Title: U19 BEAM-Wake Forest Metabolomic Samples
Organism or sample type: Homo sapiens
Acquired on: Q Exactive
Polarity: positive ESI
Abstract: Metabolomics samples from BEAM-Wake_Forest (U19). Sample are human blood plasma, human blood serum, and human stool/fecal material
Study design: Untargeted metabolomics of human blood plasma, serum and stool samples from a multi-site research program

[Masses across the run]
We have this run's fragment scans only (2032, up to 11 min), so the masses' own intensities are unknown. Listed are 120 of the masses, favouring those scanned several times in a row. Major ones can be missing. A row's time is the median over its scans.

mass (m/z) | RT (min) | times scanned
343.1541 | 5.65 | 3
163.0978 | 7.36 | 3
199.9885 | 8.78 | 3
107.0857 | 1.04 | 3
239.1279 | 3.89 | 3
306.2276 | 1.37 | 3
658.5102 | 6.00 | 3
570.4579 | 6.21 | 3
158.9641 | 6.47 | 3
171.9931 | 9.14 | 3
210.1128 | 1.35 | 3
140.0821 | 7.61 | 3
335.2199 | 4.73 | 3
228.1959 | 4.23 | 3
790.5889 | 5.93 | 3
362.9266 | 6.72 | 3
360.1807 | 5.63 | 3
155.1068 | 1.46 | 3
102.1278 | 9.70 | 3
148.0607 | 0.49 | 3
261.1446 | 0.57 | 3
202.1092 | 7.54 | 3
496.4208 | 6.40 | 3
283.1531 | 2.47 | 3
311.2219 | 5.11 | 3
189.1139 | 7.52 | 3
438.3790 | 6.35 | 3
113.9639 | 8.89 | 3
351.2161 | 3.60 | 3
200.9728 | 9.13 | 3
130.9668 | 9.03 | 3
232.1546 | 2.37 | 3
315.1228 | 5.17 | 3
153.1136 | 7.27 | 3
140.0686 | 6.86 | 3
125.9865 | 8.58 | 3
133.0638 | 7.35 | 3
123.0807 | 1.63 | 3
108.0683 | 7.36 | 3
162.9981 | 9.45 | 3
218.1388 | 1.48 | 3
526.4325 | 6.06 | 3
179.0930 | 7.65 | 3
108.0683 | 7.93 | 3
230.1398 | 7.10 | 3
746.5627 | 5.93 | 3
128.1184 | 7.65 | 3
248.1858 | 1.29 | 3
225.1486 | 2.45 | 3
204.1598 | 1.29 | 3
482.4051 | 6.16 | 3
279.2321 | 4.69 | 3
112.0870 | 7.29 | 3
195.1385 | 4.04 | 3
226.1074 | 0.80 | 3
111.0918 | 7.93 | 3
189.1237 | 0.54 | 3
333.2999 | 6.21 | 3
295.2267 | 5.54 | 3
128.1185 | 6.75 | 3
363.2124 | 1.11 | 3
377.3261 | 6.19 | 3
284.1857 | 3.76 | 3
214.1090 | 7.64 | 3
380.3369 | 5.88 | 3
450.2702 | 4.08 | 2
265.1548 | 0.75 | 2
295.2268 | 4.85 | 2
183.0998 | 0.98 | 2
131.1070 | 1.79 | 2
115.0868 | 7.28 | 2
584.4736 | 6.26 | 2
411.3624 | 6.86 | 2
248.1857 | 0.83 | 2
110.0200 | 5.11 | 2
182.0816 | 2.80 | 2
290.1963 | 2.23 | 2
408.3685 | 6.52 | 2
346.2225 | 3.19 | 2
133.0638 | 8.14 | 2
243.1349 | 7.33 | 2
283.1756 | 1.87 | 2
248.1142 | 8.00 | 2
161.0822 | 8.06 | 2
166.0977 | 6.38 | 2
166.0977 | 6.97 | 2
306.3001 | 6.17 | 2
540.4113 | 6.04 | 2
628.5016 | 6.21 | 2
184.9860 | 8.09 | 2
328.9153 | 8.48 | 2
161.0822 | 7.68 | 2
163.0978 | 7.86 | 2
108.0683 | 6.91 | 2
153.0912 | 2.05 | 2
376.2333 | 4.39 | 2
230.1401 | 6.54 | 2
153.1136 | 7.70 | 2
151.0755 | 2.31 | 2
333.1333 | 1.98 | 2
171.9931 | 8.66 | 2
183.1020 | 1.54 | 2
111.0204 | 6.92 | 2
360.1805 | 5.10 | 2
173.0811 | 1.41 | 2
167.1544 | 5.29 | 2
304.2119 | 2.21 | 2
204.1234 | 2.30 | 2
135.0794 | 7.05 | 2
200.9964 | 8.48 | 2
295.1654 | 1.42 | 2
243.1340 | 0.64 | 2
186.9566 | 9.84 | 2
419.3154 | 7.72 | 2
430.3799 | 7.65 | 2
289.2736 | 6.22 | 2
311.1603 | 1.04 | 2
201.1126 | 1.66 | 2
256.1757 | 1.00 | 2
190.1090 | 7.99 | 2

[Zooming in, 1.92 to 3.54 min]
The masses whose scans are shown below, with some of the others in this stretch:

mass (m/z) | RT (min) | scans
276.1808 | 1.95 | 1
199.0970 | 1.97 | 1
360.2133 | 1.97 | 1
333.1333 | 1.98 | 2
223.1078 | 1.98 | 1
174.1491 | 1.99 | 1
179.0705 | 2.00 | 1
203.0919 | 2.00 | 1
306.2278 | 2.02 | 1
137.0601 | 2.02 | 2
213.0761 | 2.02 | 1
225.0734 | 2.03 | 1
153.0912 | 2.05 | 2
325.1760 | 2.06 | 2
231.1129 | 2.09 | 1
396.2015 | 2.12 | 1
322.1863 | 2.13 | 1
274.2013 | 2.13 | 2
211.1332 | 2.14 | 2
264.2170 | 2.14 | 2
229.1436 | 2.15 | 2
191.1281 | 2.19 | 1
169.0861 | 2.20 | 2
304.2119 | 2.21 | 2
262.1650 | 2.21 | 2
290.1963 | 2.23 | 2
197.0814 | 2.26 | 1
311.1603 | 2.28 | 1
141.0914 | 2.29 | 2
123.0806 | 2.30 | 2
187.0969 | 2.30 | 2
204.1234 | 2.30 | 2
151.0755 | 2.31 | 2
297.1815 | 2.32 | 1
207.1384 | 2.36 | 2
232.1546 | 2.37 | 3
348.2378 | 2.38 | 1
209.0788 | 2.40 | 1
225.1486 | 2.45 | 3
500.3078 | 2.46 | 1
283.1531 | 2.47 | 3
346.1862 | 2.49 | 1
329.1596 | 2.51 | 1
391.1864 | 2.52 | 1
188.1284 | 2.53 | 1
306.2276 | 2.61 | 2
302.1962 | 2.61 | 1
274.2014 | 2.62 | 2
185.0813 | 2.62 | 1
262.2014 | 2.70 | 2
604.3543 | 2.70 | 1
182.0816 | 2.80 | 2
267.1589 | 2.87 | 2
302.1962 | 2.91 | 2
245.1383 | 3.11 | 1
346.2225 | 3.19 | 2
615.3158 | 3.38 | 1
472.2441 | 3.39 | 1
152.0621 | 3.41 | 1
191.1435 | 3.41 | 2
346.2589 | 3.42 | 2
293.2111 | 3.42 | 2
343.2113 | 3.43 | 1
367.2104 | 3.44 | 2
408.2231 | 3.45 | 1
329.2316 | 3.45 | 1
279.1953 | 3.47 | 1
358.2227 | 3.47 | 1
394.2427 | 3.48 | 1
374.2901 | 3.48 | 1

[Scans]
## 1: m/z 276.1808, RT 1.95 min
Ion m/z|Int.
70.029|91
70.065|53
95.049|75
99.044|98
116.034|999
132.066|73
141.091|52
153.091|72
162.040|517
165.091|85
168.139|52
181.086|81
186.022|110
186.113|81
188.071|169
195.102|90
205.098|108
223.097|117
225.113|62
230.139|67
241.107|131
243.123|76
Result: Best ion formula, uncertain: C13H26NO5+. Another ion of the same compound would help confirm this.
Peak formulas, by exact mass: m/z 70.029 C3H4NO+; m/z 70.065 C4H8N+; m/z 95.049 C6H7O+; m/z 99.044 C5H7O2+; m/z 116.034 C4H6NO3+; m/z 132.066 C5H10NO3+; m/z 141.091 C8H13O2+; m/z 162.040 C5H8NO5+; m/z 165.091 C10H13O2+; m/z 168.139 C10H18NO+; m/z 181.086 C10H13O3+; m/z 186.113 C9H16NO3+; m/z 195.102 C11H15O3+; m/z 230.139 C11H20NO4+

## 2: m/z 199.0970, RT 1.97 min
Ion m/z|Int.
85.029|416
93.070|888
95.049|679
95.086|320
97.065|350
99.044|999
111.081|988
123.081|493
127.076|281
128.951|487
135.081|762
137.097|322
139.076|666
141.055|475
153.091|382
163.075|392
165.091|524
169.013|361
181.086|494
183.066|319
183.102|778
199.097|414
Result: Precursor loses H2O to 181.086, 2 H2O to 163.075, C2H4O2 to 139.076, CH2O2 + H2O to 135.081. Tentative formulas, best first: C10H15O4+ 0.88. Top candidate: [M+H]+ of C10H14O4. Under C10H15O4+: fragments: 183.066 C9H11O4+, 181.086 C10H13O3+, 163.075 C10H11O2+, 153.091 C9H13O2+, 141.055 C7H9O3+, 139.076 C8H11O2+, 137.097 C9H13O+, 135.081 C9H11O+, 127.076 C7H11O2+, 123.081 C8H11O+, 111.081 C7H11O+, 99.044 C5H7O2+, 97.065 C6H9O+, 95.086 C7H11+, 95.049 C6H7O+, 93.070 C7H9+, 85.029 C4H5O2+. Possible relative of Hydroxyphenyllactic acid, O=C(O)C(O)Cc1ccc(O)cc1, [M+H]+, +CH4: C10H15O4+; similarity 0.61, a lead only.

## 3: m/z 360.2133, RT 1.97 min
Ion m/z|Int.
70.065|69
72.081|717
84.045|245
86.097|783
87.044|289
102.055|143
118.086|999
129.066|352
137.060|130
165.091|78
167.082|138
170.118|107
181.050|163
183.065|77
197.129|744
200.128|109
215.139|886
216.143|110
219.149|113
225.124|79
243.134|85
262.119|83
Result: [M+H]+ of C16H29N3O6; a weak lead is Glu-Ile-Val, CCC(C)C(NC(=O)C(N)CCC(=O)O)C(=O)NC(C(=O)O)C(C)C or something close to it. Class: Polypeptides.
Candidates for C16H29N3O6 [M+H]+, with the chance of each: Glu-Ile-Val, CCC(C)C(NC(=O)C(N)CCC(=O)O)C(=O)NC(C(=O)O)C(C)C, p=0.34; Glu-Leu-Val, CC(C)CC(NC(=O)C(N)CCC(=O)O)C(=O)NC(C(=O)O)C(C)C, p=0.09; something else, p=0.57
Peak formulas, by exact mass: m/z 70.065 C4H8N+; m/z 72.081 C4H10N+; m/z 84.045 C4H6NO+; m/z 86.097 C5H12N+; m/z 87.044 C4H7O2+; m/z 102.055 C4H8NO2+; m/z 118.086 C5H12NO2+; m/z 129.066 C5H9N2O2+; m/z 137.060 C8H9O2+; m/z 165.091 C10H13O2+; m/z 167.082 C8H11N2O2+; m/z 170.118 C9H16NO2+; m/z 181.050 C9H9O4+; m/z 183.065 C9H11O4+; m/z 197.129 C10H17N2O2+; m/z 200.128 C10H18NO3+; m/z 215.139 C10H19N2O3+; m/z 219.149 C13H19N2O+; m/z 225.124 C11H17N2O3+; m/z 243.134 C11H19N2O4+; m/z 262.119 C13H16N3O3+

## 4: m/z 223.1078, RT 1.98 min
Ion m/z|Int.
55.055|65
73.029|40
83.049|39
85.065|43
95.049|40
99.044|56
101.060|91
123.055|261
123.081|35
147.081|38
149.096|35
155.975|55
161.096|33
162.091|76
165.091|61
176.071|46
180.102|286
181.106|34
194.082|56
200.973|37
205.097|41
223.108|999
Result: Tentatively 5-(3-carbamoylpyridin-1-ium-1-yl)pentanoic acid, NC(=O)c1ccc[n+](CCCCC(=O)O)c1 (C11H15N2O3, [M]+).
Candidates for C11H15N2O3 [M]+, with the chance of each: 5-(3-carbamoylpyridin-1-ium-1-yl)pentanoic acid, NC(=O)c1ccc[n+](CCCCC(=O)O)c1, p=0.64; something else, p=0.36
Peak formulas, by exact mass: m/z 55.055 C4H7+; m/z 73.029 C3H5O2+; m/z 83.049 C5H7O+; m/z 85.065 C5H9O+; m/z 95.049 C6H7O+; m/z 99.044 C5H7O2+; m/z 101.060 C5H9O2+; m/z 123.055 C6H7N2O+; m/z 123.081 C8H11O+; m/z 147.081 C10H11O+; m/z 149.096 C10H13O+; m/z 162.091 C10H12NO+; m/z 165.091 C10H13O2+; m/z 176.071 C10H10NO2+; m/z 180.102 C10H14NO2+; m/z 194.082 C10H12NO3+; m/z 205.097 C11H13N2O2+; m/z 223.108 C11H15N2O3+ (precursor)

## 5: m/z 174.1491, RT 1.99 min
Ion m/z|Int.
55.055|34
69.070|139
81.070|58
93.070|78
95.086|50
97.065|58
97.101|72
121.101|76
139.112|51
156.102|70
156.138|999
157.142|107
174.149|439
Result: Tentatively 9-aminononanoic acid, NCCCCCCCCC(=O)O (C9H19NO2, [M+H]+).
Candidates for C9H19NO2 [M+H]+, with the chance of each: 9-aminononanoic acid, NCCCCCCCCC(=O)O, p=0.68; something else, p=0.32
Peak formulas, by exact mass: m/z 69.070 C5H9+; m/z 81.070 C6H9+; m/z 93.070 C7H9+; m/z 95.086 C7H11+; m/z 97.065 C6H9O+; m/z 97.101 C7H13+; m/z 121.101 C9H13+; m/z 139.112 C9H15O+; m/z 156.138 C9H18NO+; m/z 174.149 C9H20NO2+ (precursor)

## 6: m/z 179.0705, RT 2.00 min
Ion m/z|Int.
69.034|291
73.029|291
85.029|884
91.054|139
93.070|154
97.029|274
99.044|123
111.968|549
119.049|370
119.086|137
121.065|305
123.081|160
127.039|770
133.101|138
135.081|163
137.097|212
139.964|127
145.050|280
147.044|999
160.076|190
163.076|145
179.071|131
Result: Precursor loses CH4O to 147.044, CO2 to 135.081, C2H4O2 to 119.049, C3H2O3 to 93.070. Tentative formulas, best first: C10H11O3+ 0.65. Under C10H11O3+: assigned ions: 147.044 C9H7O2+, 135.081 C9H11O+, 127.039 C6H7O3+, 123.081 C8H11O+, 121.065 C8H9O+, 119.049 C8H7O+, 99.044 C5H7O2+, 97.029 C5H5O2+, 93.070 C7H9+, 91.054 C7H7+, 85.029 C4H5O2+, 73.029 C3H5O2+, 69.034 C4H5O+.

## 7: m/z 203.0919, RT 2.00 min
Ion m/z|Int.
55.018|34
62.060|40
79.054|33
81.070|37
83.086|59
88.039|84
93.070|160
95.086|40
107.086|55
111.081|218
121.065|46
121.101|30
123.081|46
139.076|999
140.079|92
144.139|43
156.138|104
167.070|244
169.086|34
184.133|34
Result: Likely formula C9H14O5 ([M+H]+, ion C9H15O5+).
Peak formulas, by exact mass: m/z 83.086 C6H11+; m/z 93.070 C7H9+; m/z 95.086 C7H11+; m/z 107.086 C8H11+; m/z 111.081 C7H11O+; m/z 121.065 C8H9O+; m/z 123.081 C8H11O+; m/z 139.076 C8H11O2+; m/z 167.070 C9H11O3+

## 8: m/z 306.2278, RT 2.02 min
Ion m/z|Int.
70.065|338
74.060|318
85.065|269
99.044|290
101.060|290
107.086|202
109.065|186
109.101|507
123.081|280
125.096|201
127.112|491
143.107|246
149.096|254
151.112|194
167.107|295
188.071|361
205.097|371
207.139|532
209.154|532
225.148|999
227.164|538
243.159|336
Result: Best ion formula, uncertain: C15H32NO5+.
Peak formulas, by exact mass: m/z 85.065 C5H9O+; m/z 99.044 C5H7O2+; m/z 101.060 C5H9O2+; m/z 107.086 C8H11+; m/z 109.065 C7H9O+; m/z 109.101 C8H13+; m/z 123.081 C8H11O+; m/z 125.096 C8H13O+; m/z 127.112 C8H15O+; m/z 143.107 C8H15O2+; m/z 149.096 C10H13O+; m/z 151.112 C10H15O+; m/z 167.107 C10H15O2+; m/z 207.139 C13H19O2+; m/z 209.154 C13H21O2+; m/z 225.148 C13H21O3+; m/z 227.164 C13H23O3+; m/z 243.159 C13H23O4+

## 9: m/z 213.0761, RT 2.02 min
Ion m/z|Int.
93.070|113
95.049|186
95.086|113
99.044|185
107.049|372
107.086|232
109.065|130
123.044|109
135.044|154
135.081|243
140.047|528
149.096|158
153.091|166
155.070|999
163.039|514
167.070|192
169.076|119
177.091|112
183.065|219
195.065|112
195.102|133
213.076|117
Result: Tentatively Danielone, COc1cc(C(=O)CO)cc(OC)c1O (C10H12O5, [M+H]+).
Candidates for C10H12O5 [M+H]+, with the chance of each: Danielone, COc1cc(C(=O)CO)cc(OC)c1O, p=0.64; something else, p=0.36
Peak formulas, by exact mass: m/z 93.070 C7H9+; m/z 95.049 C6H7O+; m/z 95.086 C7H11+; m/z 99.044 C5H7O2+; m/z 107.049 C7H7O+; m/z 107.086 C8H11+; m/z 109.065 C7H9O+; m/z 123.044 C7H7O2+; m/z 135.044 C8H7O2+; m/z 135.081 C9H11O+; m/z 140.047 C7H8O3+•; m/z 155.070 C8H11O3+; m/z 163.039 C9H7O3+; m/z 167.070 C9H11O3+; m/z 183.065 C9H11O4+; m/z 195.065 C10H11O4+; m/z 213.076 C10H13O5+ (precursor)

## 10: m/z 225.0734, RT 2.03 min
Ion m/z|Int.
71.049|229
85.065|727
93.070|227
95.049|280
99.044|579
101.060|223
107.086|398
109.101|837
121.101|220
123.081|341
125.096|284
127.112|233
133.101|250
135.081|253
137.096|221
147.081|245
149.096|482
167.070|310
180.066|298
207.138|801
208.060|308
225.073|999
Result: Elutes with scan 7, and together they fit one molecule, C9H14O5, as [M+H]+ there and [M+Na]+ here. From this scan alone: Small ions: 125.096 C8H13O+, 123.081 C8H11O+, 101.060 C5H9O2+, 99.044 C5H7O2+, 95.049 C6H7O+, 93.070 C7H9+, 85.065 C5H9O+, 71.049 C4H7O+.

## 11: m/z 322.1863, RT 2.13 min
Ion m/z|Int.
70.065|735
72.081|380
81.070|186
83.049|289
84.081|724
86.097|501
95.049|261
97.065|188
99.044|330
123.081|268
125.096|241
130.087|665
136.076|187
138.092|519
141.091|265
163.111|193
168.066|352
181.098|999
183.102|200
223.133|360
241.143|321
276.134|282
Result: Best ion formula, uncertain: C14H28NO7+. Another ion of the same compound would help confirm this.
Peak formulas, by exact mass: m/z 70.065 C4H8N+; m/z 72.081 C4H10N+; m/z 81.070 C6H9+; m/z 83.049 C5H7O+; m/z 84.081 C5H10N+; m/z 86.097 C5H12N+; m/z 95.049 C6H7O+; m/z 97.065 C6H9O+; m/z 99.044 C5H7O2+; m/z 123.081 C8H11O+; m/z 125.096 C8H13O+; m/z 130.087 C6H12NO2+; m/z 136.076 C8H10NO+; m/z 138.092 C8H12NO+; m/z 141.091 C8H13O2+; m/z 163.111 C11H15O+; m/z 168.066 C8H10NO3+; m/z 223.133 C13H19O3+; m/z 241.143 C13H21O4+

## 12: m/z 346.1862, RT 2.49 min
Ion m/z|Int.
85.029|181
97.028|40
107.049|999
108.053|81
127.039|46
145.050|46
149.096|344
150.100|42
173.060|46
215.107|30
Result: [M+NH4]+ of C16H24O7; probably Rhododendrin, CC(CCc1ccc(O)cc1)OC1OC(CO)C(O)C(O)C1O or a near isomer. Class: Fatty Acyls.
Peak formulas, by exact mass: m/z 85.029 C4H5O2+; m/z 97.028 C5H5O2+; m/z 107.049 C7H7O+; m/z 127.039 C6H7O3+; m/z 145.050 C6H9O4+; m/z 149.096 C10H13O+; m/z 173.060 C11H9O2+

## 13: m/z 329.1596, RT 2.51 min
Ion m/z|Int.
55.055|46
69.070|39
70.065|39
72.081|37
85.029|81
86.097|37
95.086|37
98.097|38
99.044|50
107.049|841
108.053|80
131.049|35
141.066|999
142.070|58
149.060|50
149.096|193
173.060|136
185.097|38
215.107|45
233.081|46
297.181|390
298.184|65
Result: Comes out with scan 12, and together they fit one molecule, C16H24O7, as [M+NH4]+ there and [M+H]+ here. The ion is then C16H25O7+.

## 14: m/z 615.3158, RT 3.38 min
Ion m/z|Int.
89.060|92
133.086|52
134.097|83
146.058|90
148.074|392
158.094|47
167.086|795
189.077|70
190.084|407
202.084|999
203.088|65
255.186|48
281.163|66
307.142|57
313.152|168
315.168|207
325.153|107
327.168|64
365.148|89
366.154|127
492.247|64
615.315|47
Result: Tentatively Urobilinogen, CCC1=C(C)C(Cc2[nH]c(Cc3[nH]c(CC4NC(=O)C(C)=C4CC)c(C)c3CCC(=O)O)c(CCC(=O)O)c2C)NC1=O (C33H44N4O6, [M+Na]+).
Candidates for C33H44N4O6 [M+Na]+, with the chance of each: Urobilinogen, CCC1=C(C)C(Cc2[nH]c(Cc3[nH]c(CC4NC(=O)C(C)=C4CC)c(C)c3CCC(=O)O)c(CCC(=O)O)c2C)NC1=O, p=0.61; CCC1=C(C)C(Cc2[nH]c(Cc3[nH]c(CC4NC(=O)C(CC)=C4C)c(C)c3CCC(=O)O)c(CCC(=O)O)c2C)NC1=O, p=0.04; something else, p=0.35
Peak formulas, by exact mass: m/z 134.097 C9H12N+; m/z 146.058 C7H9NNaO+; m/z 148.074 C7H11NNaO+; m/z 158.094 C9H13NNa+; m/z 167.086 C13H11+; m/z 190.084 C9H13NNaO2+; m/z 202.084 C10H13NNaO2+; m/z 255.186 C17H23N2+; m/z 281.163 C16H22N2NaO+; m/z 307.142 C17H20N2NaO2+; m/z 313.152 C16H22N2NaO3+; m/z 315.168 C16H24N2NaO3+; m/z 325.153 C17H22N2NaO3+; m/z 327.168 C17H24N2NaO3+; m/z 365.148 C19H22N2NaO4+; m/z 492.247 C26H35N3NaO5+; m/z 615.315 C33H44N4NaO6+ (precursor)

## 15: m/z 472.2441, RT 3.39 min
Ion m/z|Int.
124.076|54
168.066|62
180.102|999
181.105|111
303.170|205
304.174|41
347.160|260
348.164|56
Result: Likely formula C25H33N3O6 ([M+H]+, ion C25H34N3O6+). A better scan would help confirm this.
Peak formulas, by exact mass: m/z 124.076 C7H10NO+; m/z 168.066 C8H10NO3+; m/z 180.102 C10H14NO2+; m/z 303.170 C17H23N2O3+; m/z 347.160 C18H23N2O5+

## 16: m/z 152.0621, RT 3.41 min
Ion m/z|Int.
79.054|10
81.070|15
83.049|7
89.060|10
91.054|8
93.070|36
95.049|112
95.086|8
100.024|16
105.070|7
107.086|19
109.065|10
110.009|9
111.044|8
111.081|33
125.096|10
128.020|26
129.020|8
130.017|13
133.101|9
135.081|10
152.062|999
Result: Small ions: 89.060 C4H9O2+.

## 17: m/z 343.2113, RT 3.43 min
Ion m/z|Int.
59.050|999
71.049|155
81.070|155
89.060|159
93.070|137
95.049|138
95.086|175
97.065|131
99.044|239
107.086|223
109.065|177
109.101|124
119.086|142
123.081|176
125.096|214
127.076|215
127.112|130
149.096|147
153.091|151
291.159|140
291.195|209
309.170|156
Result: Best ion formula, uncertain: C18H31O6+.
Peak formulas, by exact mass: m/z 59.050 C3H7O+; m/z 71.049 C4H7O+; m/z 81.070 C6H9+; m/z 89.060 C4H9O2+; m/z 93.070 C7H9+; m/z 95.049 C6H7O+; m/z 95.086 C7H11+; m/z 97.065 C6H9O+; m/z 99.044 C5H7O2+; m/z 107.086 C8H11+; m/z 109.065 C7H9O+; m/z 109.101 C8H13+; m/z 119.086 C9H11+; m/z 123.081 C8H11O+; m/z 125.096 C8H13O+; m/z 127.076 C7H11O2+; m/z 127.112 C8H15O+; m/z 149.096 C10H13O+; m/z 153.091 C9H13O2+; m/z 291.159 C17H23O4+; m/z 309.170 C17H25O5+

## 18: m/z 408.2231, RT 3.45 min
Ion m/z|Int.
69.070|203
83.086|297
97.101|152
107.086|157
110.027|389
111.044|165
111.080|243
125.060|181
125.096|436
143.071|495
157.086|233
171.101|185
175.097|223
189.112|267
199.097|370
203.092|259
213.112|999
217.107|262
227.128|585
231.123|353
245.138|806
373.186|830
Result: Best ion formula, uncertain: C18H34NO9+.
Peak formulas, by exact mass: m/z 69.070 C5H9+; m/z 83.086 C6H11+; m/z 97.101 C7H13+; m/z 107.086 C8H11+; m/z 111.044 C6H7O2+; m/z 111.080 C7H11O+; m/z 125.060 C7H9O2+; m/z 125.096 C8H13O+; m/z 143.071 C7H11O3+; m/z 157.086 C8H13O3+; m/z 171.101 C9H15O3+; m/z 175.097 C8H15O4+; m/z 189.112 C9H17O4+; m/z 199.097 C10H15O4+; m/z 203.092 C9H15O5+; m/z 213.112 C11H17O4+; m/z 217.107 C10H17O5+; m/z 227.128 C12H19O4+; m/z 231.123 C11H19O5+; m/z 245.138 C12H21O5+; m/z 373.186 C18H29O8+

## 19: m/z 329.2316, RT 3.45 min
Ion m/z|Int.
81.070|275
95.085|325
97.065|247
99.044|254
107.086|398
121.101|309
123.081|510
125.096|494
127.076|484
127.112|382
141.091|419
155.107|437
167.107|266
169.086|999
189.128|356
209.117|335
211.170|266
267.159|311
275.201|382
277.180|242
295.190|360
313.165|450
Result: Best ion formula, uncertain: C18H33O5+.
Peak formulas, by exact mass: m/z 81.070 C6H9+; m/z 95.085 C7H11+; m/z 97.065 C6H9O+; m/z 99.044 C5H7O2+; m/z 107.086 C8H11+; m/z 121.101 C9H13+; m/z 123.081 C8H11O+; m/z 125.096 C8H13O+; m/z 127.076 C7H11O2+; m/z 127.112 C8H15O+; m/z 141.091 C8H13O2+; m/z 155.107 C9H15O2+; m/z 167.107 C10H15O2+; m/z 169.086 C9H13O3+; m/z 211.170 C13H23O2+; m/z 267.159 C15H23O4+; m/z 275.201 C18H27O2+; m/z 277.180 C17H25O3+; m/z 295.190 C17H27O4+

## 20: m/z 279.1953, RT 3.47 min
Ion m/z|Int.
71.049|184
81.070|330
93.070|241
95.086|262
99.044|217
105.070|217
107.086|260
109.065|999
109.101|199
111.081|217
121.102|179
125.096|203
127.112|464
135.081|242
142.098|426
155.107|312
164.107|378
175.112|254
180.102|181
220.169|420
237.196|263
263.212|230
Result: Small ions: 155.107 C9H15O2+, 135.081 C9H11O+, 127.112 C8H15O+, 125.096 C8H13O+, 121.102 C9H13+, 111.081 C7H11O+, 109.101 C8H13+, 109.065 C7H9O+, 107.086 C8H11+, 105.070 C8H9+, 99.044 C5H7O2+, 95.086 C7H11+, 93.070 C7H9+, 81.070 C6H9+, 71.049 C4H7O+.

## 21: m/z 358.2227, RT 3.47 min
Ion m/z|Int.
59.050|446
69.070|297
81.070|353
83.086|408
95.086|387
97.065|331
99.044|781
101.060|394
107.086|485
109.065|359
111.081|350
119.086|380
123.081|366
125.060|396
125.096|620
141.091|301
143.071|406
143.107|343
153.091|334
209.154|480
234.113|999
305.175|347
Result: Likely formula C18H28O6 ([M+NH4]+, ion C18H32NO6+).
Peak formulas, by exact mass: m/z 59.050 C3H7O+; m/z 69.070 C5H9+; m/z 81.070 C6H9+; m/z 83.086 C6H11+; m/z 95.086 C7H11+; m/z 97.065 C6H9O+; m/z 99.044 C5H7O2+; m/z 101.060 C5H9O2+; m/z 107.086 C8H11+; m/z 109.065 C7H9O+; m/z 111.081 C7H11O+; m/z 119.086 C9H11+; m/z 123.081 C8H11O+; m/z 125.060 C7H9O2+; m/z 125.096 C8H13O+; m/z 141.091 C8H13O2+; m/z 143.071 C7H11O3+; m/z 143.107 C8H15O2+; m/z 153.091 C9H13O2+; m/z 209.154 C13H21O2+; m/z 305.175 C18H25O4+

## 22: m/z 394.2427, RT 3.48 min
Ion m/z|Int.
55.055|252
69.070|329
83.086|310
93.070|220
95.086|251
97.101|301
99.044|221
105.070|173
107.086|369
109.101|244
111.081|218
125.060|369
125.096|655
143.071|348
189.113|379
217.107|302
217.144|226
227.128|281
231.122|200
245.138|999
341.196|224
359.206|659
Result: Best ion formula, uncertain: C18H36NO8+. Another ion of the same compound would help confirm this.
Peak formulas, by exact mass: m/z 55.055 C4H7+; m/z 69.070 C5H9+; m/z 83.086 C6H11+; m/z 93.070 C7H9+; m/z 95.086 C7H11+; m/z 97.101 C7H13+; m/z 99.044 C5H7O2+; m/z 105.070 C8H9+; m/z 107.086 C8H11+; m/z 109.101 C8H13+; m/z 111.081 C7H11O+; m/z 125.060 C7H9O2+; m/z 125.096 C8H13O+; m/z 143.071 C7H11O3+; m/z 189.113 C9H17O4+; m/z 217.107 C10H17O5+; m/z 217.144 C11H21O4+; m/z 231.122 C11H19O5+; m/z 245.138 C12H21O5+; m/z 341.196 C18H29O6+

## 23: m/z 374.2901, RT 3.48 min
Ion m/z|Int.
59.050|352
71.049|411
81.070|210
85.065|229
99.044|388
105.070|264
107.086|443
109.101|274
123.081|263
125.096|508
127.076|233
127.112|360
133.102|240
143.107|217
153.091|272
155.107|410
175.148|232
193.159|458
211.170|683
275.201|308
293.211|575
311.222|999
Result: Composition C20H40NO5+; not identified further. A better scan would help confirm this.
Peak formulas, by exact mass: m/z 59.050 C3H7O+; m/z 71.049 C4H7O+; m/z 81.070 C6H9+; m/z 85.065 C5H9O+; m/z 99.044 C5H7O2+; m/z 105.070 C8H9+; m/z 107.086 C8H11+; m/z 109.101 C8H13+; m/z 123.081 C8H11O+; m/z 125.096 C8H13O+; m/z 127.076 C7H11O2+; m/z 127.112 C8H15O+; m/z 133.102 C10H13+; m/z 143.107 C8H15O2+; m/z 153.091 C9H13O2+; m/z 155.107 C9H15O2+; m/z 175.148 C13H19+; m/z 193.159 C13H21O+; m/z 211.170 C13H23O2+; m/z 275.201 C18H27O2+; m/z 293.211 C18H29O3+; m/z 311.222 C18H31O4+

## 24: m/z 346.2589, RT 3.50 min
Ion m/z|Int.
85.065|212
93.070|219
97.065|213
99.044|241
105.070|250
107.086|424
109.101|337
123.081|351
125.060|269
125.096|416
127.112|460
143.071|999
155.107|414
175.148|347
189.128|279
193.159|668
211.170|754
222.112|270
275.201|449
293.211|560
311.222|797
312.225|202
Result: Likely formula C18H32O5 ([M+NH4]+, ion C18H36NO5+).
Peak formulas, by exact mass: m/z 85.065 C5H9O+; m/z 93.070 C7H9+; m/z 97.065 C6H9O+; m/z 99.044 C5H7O2+; m/z 105.070 C8H9+; m/z 107.086 C8H11+; m/z 109.101 C8H13+; m/z 123.081 C8H11O+; m/z 125.060 C7H9O2+; m/z 125.096 C8H13O+; m/z 127.112 C8H15O+; m/z 143.071 C7H11O3+; m/z 155.107 C9H15O2+; m/z 175.148 C13H19+; m/z 189.128 C13H17O+; m/z 211.170 C13H23O2+; m/z 275.201 C18H27O2+; m/z 293.211 C18H29O3+; m/z 311.222 C18H31O4+

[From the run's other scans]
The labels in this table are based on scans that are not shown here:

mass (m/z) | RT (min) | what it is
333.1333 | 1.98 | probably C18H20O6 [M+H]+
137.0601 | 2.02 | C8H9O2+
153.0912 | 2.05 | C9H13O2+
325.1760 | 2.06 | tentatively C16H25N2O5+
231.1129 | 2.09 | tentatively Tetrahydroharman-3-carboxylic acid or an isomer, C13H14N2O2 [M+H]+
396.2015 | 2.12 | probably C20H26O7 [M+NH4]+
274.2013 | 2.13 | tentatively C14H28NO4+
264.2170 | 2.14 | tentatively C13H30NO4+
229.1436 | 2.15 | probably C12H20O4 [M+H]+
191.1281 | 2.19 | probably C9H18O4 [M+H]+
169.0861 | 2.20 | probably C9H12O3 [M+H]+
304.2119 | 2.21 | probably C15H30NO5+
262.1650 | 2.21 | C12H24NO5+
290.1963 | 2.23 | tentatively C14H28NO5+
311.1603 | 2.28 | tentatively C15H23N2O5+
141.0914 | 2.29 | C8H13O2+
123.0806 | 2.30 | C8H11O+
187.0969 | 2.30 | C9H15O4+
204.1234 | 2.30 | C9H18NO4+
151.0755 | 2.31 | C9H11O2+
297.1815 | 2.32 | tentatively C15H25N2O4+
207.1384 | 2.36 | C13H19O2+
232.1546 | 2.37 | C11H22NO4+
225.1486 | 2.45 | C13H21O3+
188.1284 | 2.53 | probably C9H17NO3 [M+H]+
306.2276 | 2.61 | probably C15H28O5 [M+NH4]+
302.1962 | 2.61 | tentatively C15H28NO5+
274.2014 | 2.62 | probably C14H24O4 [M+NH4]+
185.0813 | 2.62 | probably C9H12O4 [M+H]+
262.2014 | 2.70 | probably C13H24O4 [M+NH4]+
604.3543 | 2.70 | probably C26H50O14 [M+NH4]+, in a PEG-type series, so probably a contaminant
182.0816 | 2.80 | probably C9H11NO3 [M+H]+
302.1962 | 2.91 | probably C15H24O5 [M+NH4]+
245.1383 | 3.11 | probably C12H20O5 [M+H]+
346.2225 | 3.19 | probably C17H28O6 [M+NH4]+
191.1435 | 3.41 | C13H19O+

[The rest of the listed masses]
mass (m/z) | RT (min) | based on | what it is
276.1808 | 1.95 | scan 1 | tentatively C13H26NO5+
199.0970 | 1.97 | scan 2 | unassigned
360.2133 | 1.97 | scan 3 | tentatively Glu-Ile-Val or an isomer, C16H29N3O6 [M+H]+
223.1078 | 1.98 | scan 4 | tentatively 5-(3-carbamoylpyridin-1-ium-1-yl)pentanoic acid, C11H15N2O3 [M]+
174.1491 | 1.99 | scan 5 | tentatively 9-aminononanoic acid, C9H19NO2 [M+H]+
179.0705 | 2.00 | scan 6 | unassigned
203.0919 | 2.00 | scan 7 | probably C9H14O5 [M+H]+
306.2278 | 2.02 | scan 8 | tentatively C15H32NO5+
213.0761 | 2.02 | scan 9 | tentatively Danielone, C10H12O5 [M+H]+
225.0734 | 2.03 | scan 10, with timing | probably [M+Na]+ of the molecule that gives 203.0919 (C9H14O5)
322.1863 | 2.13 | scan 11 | tentatively C14H28NO7+
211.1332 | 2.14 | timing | probably [M+H-H2O]+ of the molecule that gives 229.1436 (C12H20O4)
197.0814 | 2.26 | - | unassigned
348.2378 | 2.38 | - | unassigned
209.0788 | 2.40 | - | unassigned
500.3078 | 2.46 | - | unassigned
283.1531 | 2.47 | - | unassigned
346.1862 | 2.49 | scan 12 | likely Rhododendrin or an isomer, C16H24O7 [M+NH4]+
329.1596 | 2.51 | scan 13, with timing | probably [M+H]+ of the molecule that gives 346.1862 (likely Rhododendrin or an isomer)
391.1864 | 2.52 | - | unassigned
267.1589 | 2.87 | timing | probably [M+H-H2O]+ of the molecule that gives 302.1962 (C15H24O5)
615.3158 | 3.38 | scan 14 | tentatively Urobilinogen, C33H44N4O6 [M+Na]+
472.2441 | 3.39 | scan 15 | probably C25H33N3O6 [M+H]+
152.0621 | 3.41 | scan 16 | unassigned
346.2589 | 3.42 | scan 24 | probably C18H32O5 [M+NH4]+
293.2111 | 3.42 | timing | probably [M+H-2H2O]+ of the molecule that gives 346.2589 (C18H32O5)
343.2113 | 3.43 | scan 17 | tentatively C18H31O6+
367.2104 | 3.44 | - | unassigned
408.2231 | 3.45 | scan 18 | tentatively C18H34NO9+
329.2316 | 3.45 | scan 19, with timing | probably [M+H]+ of the molecule that gives 346.2589 (C18H32O5)
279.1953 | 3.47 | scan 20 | unassigned
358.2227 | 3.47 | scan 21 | probably C18H28O6 [M+NH4]+
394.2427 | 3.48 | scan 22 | tentatively C18H36NO8+
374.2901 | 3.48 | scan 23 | probably C20H40NO5+

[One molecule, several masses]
- At 2.00 min, 2 masses probably come from one molecule, C9H14O5: 203.0919 [M+H]+ and 225.0734 [M+Na]+.
- At 2.15 min, 2 masses probably come from one molecule, C12H20O4: 229.1436 [M+H]+ and 211.1332 [M+H-H2O]+.
- At 2.49 min, 2 masses probably come from one molecule, likely Rhododendrin or an isomer (C16H24O7): 346.1862 [M+NH4]+ and 329.1596 [M+H]+.
- At 2.91 min, 2 masses probably come from one molecule, C15H24O5: 302.1962 [M+NH4]+ and 267.1589 [M+H-H2O]+.
- At 3.42 min, 3 masses probably come from one molecule, C18H32O5: 346.2589 [M+NH4]+, 329.2316 [M+H]+ and 293.2111 [M+H-2H2O]+.